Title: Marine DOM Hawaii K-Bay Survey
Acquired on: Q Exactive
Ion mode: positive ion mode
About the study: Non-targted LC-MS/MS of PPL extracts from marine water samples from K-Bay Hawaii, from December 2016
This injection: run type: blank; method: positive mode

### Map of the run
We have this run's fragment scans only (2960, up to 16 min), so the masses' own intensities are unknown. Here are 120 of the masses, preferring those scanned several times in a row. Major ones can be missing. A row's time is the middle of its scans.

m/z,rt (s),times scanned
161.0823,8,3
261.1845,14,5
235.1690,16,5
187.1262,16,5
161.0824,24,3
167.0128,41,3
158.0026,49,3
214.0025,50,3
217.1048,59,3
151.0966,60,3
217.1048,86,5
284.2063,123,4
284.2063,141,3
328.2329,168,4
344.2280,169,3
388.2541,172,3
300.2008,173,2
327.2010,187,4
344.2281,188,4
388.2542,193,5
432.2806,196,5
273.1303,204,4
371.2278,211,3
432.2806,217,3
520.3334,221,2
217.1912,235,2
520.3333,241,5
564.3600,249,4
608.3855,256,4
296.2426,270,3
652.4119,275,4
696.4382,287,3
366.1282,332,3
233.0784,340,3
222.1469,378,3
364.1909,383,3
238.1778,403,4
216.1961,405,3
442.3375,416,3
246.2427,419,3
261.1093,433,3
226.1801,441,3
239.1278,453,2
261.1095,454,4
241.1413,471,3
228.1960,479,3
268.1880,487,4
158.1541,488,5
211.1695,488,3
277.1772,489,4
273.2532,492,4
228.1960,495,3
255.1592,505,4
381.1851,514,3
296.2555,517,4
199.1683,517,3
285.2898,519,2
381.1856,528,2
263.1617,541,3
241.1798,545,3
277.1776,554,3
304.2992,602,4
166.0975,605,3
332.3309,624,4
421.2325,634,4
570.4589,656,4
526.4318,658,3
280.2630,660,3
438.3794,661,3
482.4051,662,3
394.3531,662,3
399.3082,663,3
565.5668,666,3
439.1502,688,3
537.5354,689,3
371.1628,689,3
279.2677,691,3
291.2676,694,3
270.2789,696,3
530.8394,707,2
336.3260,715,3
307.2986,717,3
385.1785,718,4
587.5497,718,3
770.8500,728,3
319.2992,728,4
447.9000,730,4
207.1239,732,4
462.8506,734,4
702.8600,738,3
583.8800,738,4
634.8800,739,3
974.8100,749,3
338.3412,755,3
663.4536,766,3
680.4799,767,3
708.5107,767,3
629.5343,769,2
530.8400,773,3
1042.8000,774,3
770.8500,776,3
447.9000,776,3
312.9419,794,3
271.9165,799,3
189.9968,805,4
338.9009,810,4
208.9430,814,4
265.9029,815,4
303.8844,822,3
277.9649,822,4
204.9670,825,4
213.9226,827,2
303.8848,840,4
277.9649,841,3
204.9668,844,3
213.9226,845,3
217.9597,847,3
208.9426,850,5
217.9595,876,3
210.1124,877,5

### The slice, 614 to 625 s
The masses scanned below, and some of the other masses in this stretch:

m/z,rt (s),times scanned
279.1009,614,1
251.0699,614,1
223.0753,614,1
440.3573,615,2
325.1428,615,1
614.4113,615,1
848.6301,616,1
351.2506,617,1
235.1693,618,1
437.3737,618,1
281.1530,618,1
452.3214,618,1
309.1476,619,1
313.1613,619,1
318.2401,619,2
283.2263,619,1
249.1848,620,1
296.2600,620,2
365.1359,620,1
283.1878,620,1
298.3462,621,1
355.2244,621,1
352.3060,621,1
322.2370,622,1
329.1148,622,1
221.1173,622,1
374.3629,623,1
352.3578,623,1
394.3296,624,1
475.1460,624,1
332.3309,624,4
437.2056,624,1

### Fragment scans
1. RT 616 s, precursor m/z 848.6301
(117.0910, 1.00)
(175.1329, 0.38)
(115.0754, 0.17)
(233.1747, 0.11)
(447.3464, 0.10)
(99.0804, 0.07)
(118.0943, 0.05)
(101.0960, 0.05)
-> [M+NH4]+ of C42H86O15, probably CC(O)COC(C)COC(C)COC(C)COC(C)COC(C)COC(C)COC(C)COC(C)COC(C)COC(C)COC(C)COC(C)COC(C)CO.
Possible structures for C42H86O15 [M+NH4]+ (probability):
  CC(O)COC(C)COC(C)COC(C)COC(C)COC(C)COC(C)COC(C)COC(C)COC(C)COC(C)COC(C)COC(C)COC(C)CO: 0.78
  not listed: 0.22
Assigned peaks:
  m/z 447.3464 C28H47O4+
  m/z 233.1747 C12H25O4+
  m/z 175.1329 C9H19O3+
  m/z 117.0910 C6H13O2+
  m/z 115.0754 C6H11O2+
  m/z 101.0960 C6H13O+
  m/z 99.0804 C6H11O+

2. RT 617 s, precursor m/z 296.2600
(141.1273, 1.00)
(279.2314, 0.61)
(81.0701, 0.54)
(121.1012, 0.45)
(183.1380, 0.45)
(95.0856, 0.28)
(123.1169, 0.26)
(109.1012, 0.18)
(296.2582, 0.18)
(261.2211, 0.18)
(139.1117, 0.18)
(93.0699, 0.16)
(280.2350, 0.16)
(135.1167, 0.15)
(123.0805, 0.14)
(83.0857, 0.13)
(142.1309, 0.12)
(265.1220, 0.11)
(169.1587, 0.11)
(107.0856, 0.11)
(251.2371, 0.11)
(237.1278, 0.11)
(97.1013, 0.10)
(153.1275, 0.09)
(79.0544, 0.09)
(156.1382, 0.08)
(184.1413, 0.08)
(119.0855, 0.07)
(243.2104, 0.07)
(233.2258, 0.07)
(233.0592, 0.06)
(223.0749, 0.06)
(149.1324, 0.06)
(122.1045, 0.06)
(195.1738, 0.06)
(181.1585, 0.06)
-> Ion formula C18H34NO2+; adduct and structure open.
Assigned peaks:
  m/z 296.2582 precursor
  m/z 279.2314 C18H31O2+ (NH3 lost)
  m/z 261.2211 C18H29O+ (H2O + NH3 lost)
  m/z 251.2371 C17H31O+ (CH3NO lost)
  m/z 243.2104 C18H27+ (2 H2O + NH3 lost)
  m/z 233.2258 C17H29+ (CH5NO2 lost)
  m/z 195.1738 C13H23O+
  m/z 183.1380 C11H19O2+
  m/z 181.1585 C12H21O+
  m/z 169.1587 C11H21O+
  m/z 156.1382 C9H18NO+
  m/z 153.1275 C10H17O+
  m/z 149.1324 C11H17+
  m/z 141.1273 C9H17O+
  m/z 139.1117 C9H15O+
  m/z 135.1167 C10H15+
  m/z 123.1169 C9H15+
  m/z 123.0805 C8H11O+
  m/z 121.1012 C9H13+
  m/z 119.0855 C9H11+
  m/z 109.1012 C8H13+
  m/z 107.0856 C8H11+
  m/z 97.1013 C7H13+
  m/z 95.0856 C7H11+
  m/z 93.0699 C7H9+
  m/z 83.0857 C6H11+
  m/z 81.0701 C6H9+
  m/z 79.0544 C6H7+

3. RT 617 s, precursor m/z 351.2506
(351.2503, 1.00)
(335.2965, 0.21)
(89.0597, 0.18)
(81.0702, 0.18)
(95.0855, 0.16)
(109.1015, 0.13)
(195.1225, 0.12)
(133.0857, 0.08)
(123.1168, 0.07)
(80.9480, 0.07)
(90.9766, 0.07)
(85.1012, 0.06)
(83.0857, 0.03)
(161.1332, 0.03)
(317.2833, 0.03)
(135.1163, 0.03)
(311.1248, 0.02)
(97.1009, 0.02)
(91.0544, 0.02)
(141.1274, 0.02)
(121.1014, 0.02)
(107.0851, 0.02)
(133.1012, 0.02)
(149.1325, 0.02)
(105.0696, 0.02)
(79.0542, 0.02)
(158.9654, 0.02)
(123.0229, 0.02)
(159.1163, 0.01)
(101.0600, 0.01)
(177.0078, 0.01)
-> Ion C19H36NaO4+, likely [M+Na]+ of C19H36O4; structure open.
Assigned peaks:
  m/z 351.2503 precursor
  m/z 161.1332 C12H17+
  m/z 159.1163 C12H15+
  m/z 149.1325 C11H17+
  m/z 141.1274 C9H17O+
  m/z 135.1163 C10H15+
  m/z 133.1012 C10H13+
  m/z 123.1168 C9H15+
  m/z 121.1014 C9H13+
  m/z 109.1015 C8H13+
  m/z 107.0851 C8H11+
  m/z 105.0696 C8H9+
  m/z 101.0600 C5H9O2+
  m/z 97.1009 C7H13+
  m/z 95.0855 C7H11+
  m/z 91.0544 C7H7+
  m/z 85.1012 C6H13+
  m/z 83.0857 C6H11+
  m/z 81.0702 C6H9+
  m/z 79.0542 C6H7+

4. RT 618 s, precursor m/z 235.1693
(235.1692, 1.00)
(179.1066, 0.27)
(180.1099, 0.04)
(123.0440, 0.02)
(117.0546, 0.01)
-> [M+H]+ of C15H22O2, probably 3,5-Ditert-butyl-4-hydroxybenzaldehyde, CC(C)(C)c1cc(C=O)cc(C(C)(C)C)c1O.
Possible structures for C15H22O2 [M+H]+ (probability):
  3,5-Ditert-butyl-4-hydroxybenzaldehyde, CC(C)(C)c1cc(C=O)cc(C(C)(C)C)c1O: 0.82
  3,5-Di-tert-butylsalicylaldehyde, CC(C)(C)c1cc(C=O)c(O)c(C(C)(C)C)c1: 0.05
  not listed: 0.13
Assigned peaks:
  m/z 235.1692 precursor
  m/z 179.1066 C11H15O2+ from *c1cc(C=O)cc(C(C)(C)C)c1O
  m/z 123.0440 C7H7O2+

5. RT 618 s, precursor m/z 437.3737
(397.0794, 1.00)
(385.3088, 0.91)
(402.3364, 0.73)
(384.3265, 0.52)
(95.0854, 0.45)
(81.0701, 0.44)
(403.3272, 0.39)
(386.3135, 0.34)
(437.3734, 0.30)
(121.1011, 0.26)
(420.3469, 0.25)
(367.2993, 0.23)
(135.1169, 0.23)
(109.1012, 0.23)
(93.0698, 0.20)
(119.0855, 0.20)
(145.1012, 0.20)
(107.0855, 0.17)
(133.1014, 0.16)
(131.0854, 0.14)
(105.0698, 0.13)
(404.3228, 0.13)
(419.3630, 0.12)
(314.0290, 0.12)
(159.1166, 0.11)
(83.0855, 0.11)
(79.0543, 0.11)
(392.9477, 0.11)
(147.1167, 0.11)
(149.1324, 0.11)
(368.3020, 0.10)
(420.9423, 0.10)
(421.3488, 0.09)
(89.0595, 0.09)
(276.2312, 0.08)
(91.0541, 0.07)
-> Precursor loses NH3 to 420.3469, H2O to 419.3630, H2O + NH3 to 402.3364. Fragments with one fitting formula: 159.1166 C12H15+, 149.1324 C11H17+, 147.1167 C11H15+, 145.1012 C11H13+, 135.1169 C10H15+, 133.1014 C10H13+, 131.0854 C10H11+, 121.1011 C9H13+, 119.0855 C9H11+, 109.1012 C8H13+, 107.0855 C8H11+, 105.0698 C8H9+, 95.0854 C7H11+, 93.0698 C7H9+, 91.0541 C7H7+, 89.0595 C4H9O2+, 83.0855 C6H11+, 81.0701 C6H9+, 79.0543 C6H7+.

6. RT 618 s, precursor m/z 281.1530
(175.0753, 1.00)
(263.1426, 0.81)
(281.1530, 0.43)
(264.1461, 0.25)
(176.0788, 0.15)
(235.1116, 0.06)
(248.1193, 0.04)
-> Ion C19H21O2+, likely [M+H]+ of C19H20O2; structure open.
Assigned peaks:
  m/z 281.1530 precursor
  m/z 263.1426 C19H19O+ (H2O lost)
  m/z 235.1116 C17H15O+ (C2H6O lost)
  m/z 175.0753 C11H11O2+

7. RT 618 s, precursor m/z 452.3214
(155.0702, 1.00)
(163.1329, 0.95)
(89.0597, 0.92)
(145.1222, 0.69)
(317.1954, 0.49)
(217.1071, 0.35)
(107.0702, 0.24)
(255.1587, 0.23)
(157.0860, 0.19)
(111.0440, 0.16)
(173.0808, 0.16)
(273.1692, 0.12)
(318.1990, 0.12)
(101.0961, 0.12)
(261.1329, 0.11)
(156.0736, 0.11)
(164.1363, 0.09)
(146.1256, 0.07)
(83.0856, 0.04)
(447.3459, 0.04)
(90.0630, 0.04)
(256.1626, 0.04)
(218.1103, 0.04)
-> [M+NH4]+ of C22H42O8; best candidate, uncertain: Bis[2-(2-butoxyethoxy)ethyl] hexandioate, CCCCOCCOCCOC(=O)CCCCC(=O)OCCOCCOCCCC.
Possible structures for C22H42O8 [M+NH4]+ (probability):
  Bis[2-(2-butoxyethoxy)ethyl] hexandioate, CCCCOCCOCCOC(=O)CCCCC(=O)OCCOCCOCCCC: 0.70
  bis[2-(2-butoxyethoxy)ethyl] 2-propylpropanedioate, CCCCOCCOCCOC(=O)C(CCC)C(=O)OCCOCCOCCCC: 0.03
  not listed: 0.27
Assigned peaks:
  m/z 217.1071 C10H17O5+
  m/z 173.0808 C8H13O4+
  m/z 163.1329 C8H19O3+
  m/z 157.0860 C8H13O3+
  m/z 155.0702 C8H11O3+
  m/z 145.1222 C8H17O2+
  m/z 111.0440 C6H7O2+
  m/z 107.0702 C4H11O3+
  m/z 101.0961 C6H13O+
  m/z 89.0597 C4H9O2+
  m/z 83.0856 C6H11+

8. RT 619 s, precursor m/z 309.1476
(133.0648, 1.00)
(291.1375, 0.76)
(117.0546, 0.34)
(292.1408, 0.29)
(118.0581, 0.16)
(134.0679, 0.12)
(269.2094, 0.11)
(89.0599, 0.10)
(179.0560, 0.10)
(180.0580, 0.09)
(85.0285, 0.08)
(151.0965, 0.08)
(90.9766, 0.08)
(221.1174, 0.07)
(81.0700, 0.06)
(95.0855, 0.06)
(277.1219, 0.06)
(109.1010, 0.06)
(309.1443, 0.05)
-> Ion formula C20H21O3+; adduct and structure open.
Assigned peaks:
  m/z 291.1375 C20H19O2+ (H2O lost)
  m/z 277.1219 C19H17O2+ (CH4O lost)
  m/z 221.1174 C13H17O3+ (C7H4 lost)
  m/z 133.0648 C9H9O+
  m/z 117.0546 C5H9O3+
  m/z 109.1010 C8H13+
  m/z 95.0855 C7H11+
  m/z 85.0285 C4H5O2+
  m/z 81.0700 C6H9+

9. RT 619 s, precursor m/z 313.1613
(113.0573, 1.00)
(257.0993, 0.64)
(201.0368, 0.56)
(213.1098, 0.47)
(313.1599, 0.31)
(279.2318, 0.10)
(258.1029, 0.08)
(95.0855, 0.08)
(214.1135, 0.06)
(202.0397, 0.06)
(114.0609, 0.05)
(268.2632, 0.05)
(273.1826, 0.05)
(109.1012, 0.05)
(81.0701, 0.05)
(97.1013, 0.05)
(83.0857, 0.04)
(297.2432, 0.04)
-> Ion C14H26NaO6+, likely [M+Na]+ of C14H26O6; structure open.
Possible structures for C14H26O6 [M+Na]+ (probability):
  CC(C)(C)OC(=O)OCCCCOC(=O)OC(C)(C)C (in silico): 0.14
  not listed: 0.86
Assigned peaks:
  m/z 313.1599 precursor
  m/z 257.0993 C10H18NaO6+ (C4H8 lost)
  m/z 213.1098 C9H18NaO4+
  m/z 201.0368 C6H10NaO6+
  m/z 113.0573 C4H10NaO2+
  m/z 109.1012 C8H13+
  m/z 97.1013 C7H13+
  m/z 95.0855 C7H11+
  m/z 83.0857 C6H11+
  m/z 81.0701 C6H9+

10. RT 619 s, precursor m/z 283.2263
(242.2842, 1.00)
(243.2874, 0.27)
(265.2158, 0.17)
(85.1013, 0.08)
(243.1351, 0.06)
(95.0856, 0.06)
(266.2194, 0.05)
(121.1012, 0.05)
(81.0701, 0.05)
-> Best ion formula, uncertain: C17H31O3+. Some main peaks are unassigned, so the spectrum may be mixed.

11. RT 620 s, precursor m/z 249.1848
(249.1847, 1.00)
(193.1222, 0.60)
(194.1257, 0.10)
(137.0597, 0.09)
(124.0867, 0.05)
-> [M+H]+ of C16H24O2; best candidate, uncertain: 3',5'-Bis(tert-butyl)-4'-hydroxyacetophenone, CC(=O)c1cc(C(C)(C)C)c(O)c(C(C)(C)C)c1.
Possible structures for C16H24O2 [M+H]+ (probability):
  3',5'-Bis(tert-butyl)-4'-hydroxyacetophenone, CC(=O)c1cc(C(C)(C)C)c(O)c(C(C)(C)C)c1: 0.70
  methyl 3,5-ditert-butylbenzoate, COC(=O)c1cc(C(C)(C)C)cc(C(C)(C)C)c1: 0.06
  3,5-ditert-butyl-2-methoxybenzaldehyde, COc1c(C=O)cc(C(C)(C)C)cc1C(C)(C)C: 0.04
  not listed: 0.20
Assigned peaks:
  m/z 249.1847 precursor
  m/z 193.1222 C12H17O2+ (C4H8 lost)
  m/z 137.0597 C8H9O2+

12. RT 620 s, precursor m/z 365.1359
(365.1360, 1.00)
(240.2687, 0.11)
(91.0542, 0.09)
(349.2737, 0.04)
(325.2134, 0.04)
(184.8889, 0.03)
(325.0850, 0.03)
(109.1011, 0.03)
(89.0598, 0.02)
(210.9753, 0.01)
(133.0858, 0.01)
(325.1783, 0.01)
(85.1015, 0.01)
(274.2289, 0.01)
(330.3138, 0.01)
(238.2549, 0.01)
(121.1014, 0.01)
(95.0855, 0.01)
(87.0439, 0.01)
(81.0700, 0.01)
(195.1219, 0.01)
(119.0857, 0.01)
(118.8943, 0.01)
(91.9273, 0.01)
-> Best ion formula, uncertain: C20H22NaO5+. This ion alone may not settle the call.

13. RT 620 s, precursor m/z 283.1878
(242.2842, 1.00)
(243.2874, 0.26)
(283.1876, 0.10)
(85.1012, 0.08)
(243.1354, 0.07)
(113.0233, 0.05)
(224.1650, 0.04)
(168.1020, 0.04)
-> Fragments with one fitting formula: 85.1012 C6H13+.

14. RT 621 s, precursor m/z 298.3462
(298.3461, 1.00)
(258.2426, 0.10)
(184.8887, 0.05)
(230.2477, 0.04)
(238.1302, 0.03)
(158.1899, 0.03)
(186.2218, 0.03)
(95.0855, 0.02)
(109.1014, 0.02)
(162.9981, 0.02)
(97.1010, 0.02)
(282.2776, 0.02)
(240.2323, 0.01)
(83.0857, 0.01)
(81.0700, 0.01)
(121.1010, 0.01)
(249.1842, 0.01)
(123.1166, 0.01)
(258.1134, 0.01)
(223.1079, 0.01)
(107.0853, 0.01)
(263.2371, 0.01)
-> Best ion formula, uncertain: C20H44N+. A better scan would help confirm this.

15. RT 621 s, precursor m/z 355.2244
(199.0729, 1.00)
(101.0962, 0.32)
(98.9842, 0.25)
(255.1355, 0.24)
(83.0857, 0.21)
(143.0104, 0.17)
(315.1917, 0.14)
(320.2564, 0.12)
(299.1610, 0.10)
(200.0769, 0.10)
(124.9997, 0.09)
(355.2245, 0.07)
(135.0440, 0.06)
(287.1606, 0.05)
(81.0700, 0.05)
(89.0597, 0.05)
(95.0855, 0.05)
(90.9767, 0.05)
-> Ion C16H36O6P+, likely [M+H]+ of C16H35O6P; structure open.
Possible structures for C16H35O6P [M+H]+ (probability):
  CCCCOCCOP(=O)(OCCCC)OCCOCCCC (in silico): 0.22
  not listed: 0.78
Assigned peaks:
  m/z 355.2245 precursor
  m/z 315.1917 C13H32O6P+ (C3H4 lost)
  m/z 299.1610 C12H28O6P+ (C4H8 lost)
  m/z 287.1606 C11H28O6P+ (C5H8 lost)
  m/z 255.1355 C10H24O5P+
  m/z 199.0729 C6H16O5P+
  m/z 143.0104 C2H8O5P+
  m/z 135.0440 C8H7O2+
  m/z 124.9997 C2H6O4P+
  m/z 101.0962 C6H13O+
  m/z 98.9842 H4O4P+
  m/z 95.0855 C7H11+
  m/z 89.0597 C4H9O2+
  m/z 83.0857 C6H11+
  m/z 81.0700 C6H9+

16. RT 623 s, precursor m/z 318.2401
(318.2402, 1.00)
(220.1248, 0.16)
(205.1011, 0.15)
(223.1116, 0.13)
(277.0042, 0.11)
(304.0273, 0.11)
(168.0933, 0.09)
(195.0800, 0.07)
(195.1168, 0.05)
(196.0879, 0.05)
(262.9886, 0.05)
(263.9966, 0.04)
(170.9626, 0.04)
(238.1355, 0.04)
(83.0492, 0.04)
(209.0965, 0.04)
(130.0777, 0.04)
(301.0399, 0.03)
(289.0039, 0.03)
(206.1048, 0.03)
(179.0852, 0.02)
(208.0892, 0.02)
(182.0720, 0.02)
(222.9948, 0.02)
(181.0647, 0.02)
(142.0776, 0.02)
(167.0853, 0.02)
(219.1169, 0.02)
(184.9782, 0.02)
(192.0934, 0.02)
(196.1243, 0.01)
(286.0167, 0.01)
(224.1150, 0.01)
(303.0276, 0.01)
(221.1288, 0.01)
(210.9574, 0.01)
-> Ion formula C18H33NNaO2+; adduct and structure open. This ion alone may not settle the call.

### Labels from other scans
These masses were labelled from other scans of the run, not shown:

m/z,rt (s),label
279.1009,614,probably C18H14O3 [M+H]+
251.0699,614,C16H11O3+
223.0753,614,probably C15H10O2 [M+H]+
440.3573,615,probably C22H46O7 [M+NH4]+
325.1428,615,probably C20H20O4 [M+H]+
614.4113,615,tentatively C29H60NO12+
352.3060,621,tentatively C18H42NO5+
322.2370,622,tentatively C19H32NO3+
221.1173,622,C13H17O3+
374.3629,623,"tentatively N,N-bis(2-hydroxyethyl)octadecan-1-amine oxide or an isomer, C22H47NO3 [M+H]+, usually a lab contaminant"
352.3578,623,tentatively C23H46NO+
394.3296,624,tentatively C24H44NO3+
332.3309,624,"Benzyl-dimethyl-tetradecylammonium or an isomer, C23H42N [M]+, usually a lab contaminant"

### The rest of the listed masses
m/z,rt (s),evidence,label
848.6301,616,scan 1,"likely CC(O)COC(C)COC(C)COC(C)COC(C)COC(C)COC(C)COC(C)COC(C)COC(C)COC(C)COC(C)COC(C)COC(C)CO, C42H86O15 [M+NH4]+, usually a lab contaminant"
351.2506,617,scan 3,probably C19H36O4 [M+Na]+
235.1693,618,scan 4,"likely 3,5-Ditert-butyl-4-hydroxybenzaldehyde, C15H22O2 [M+H]+, usually a lab contaminant"
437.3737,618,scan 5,unassigned
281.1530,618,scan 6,probably C19H20O2 [M+H]+
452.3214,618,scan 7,"tentatively Bis[2-(2-butoxyethoxy)ethyl] hexandioate, C22H42O8 [M+NH4]+, usually a lab contaminant"
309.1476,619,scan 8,C20H21O3+
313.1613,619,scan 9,probably C14H26O6 [M+Na]+
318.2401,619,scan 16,probably C18H33NNaO2+
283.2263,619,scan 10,tentatively C17H31O3+ (the spectrum may be mixed)
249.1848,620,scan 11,"tentatively 3',5'-Bis(tert-butyl)-4'-hydroxyacetophenone, C16H24O2 [M+H]+, usually a lab contaminant"
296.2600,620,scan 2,C18H34NO2+
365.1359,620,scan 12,tentatively C20H22NaO5+
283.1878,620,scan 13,unassigned
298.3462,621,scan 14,tentatively C20H44N+
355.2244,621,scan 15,probably C16H35O6P [M+H]+
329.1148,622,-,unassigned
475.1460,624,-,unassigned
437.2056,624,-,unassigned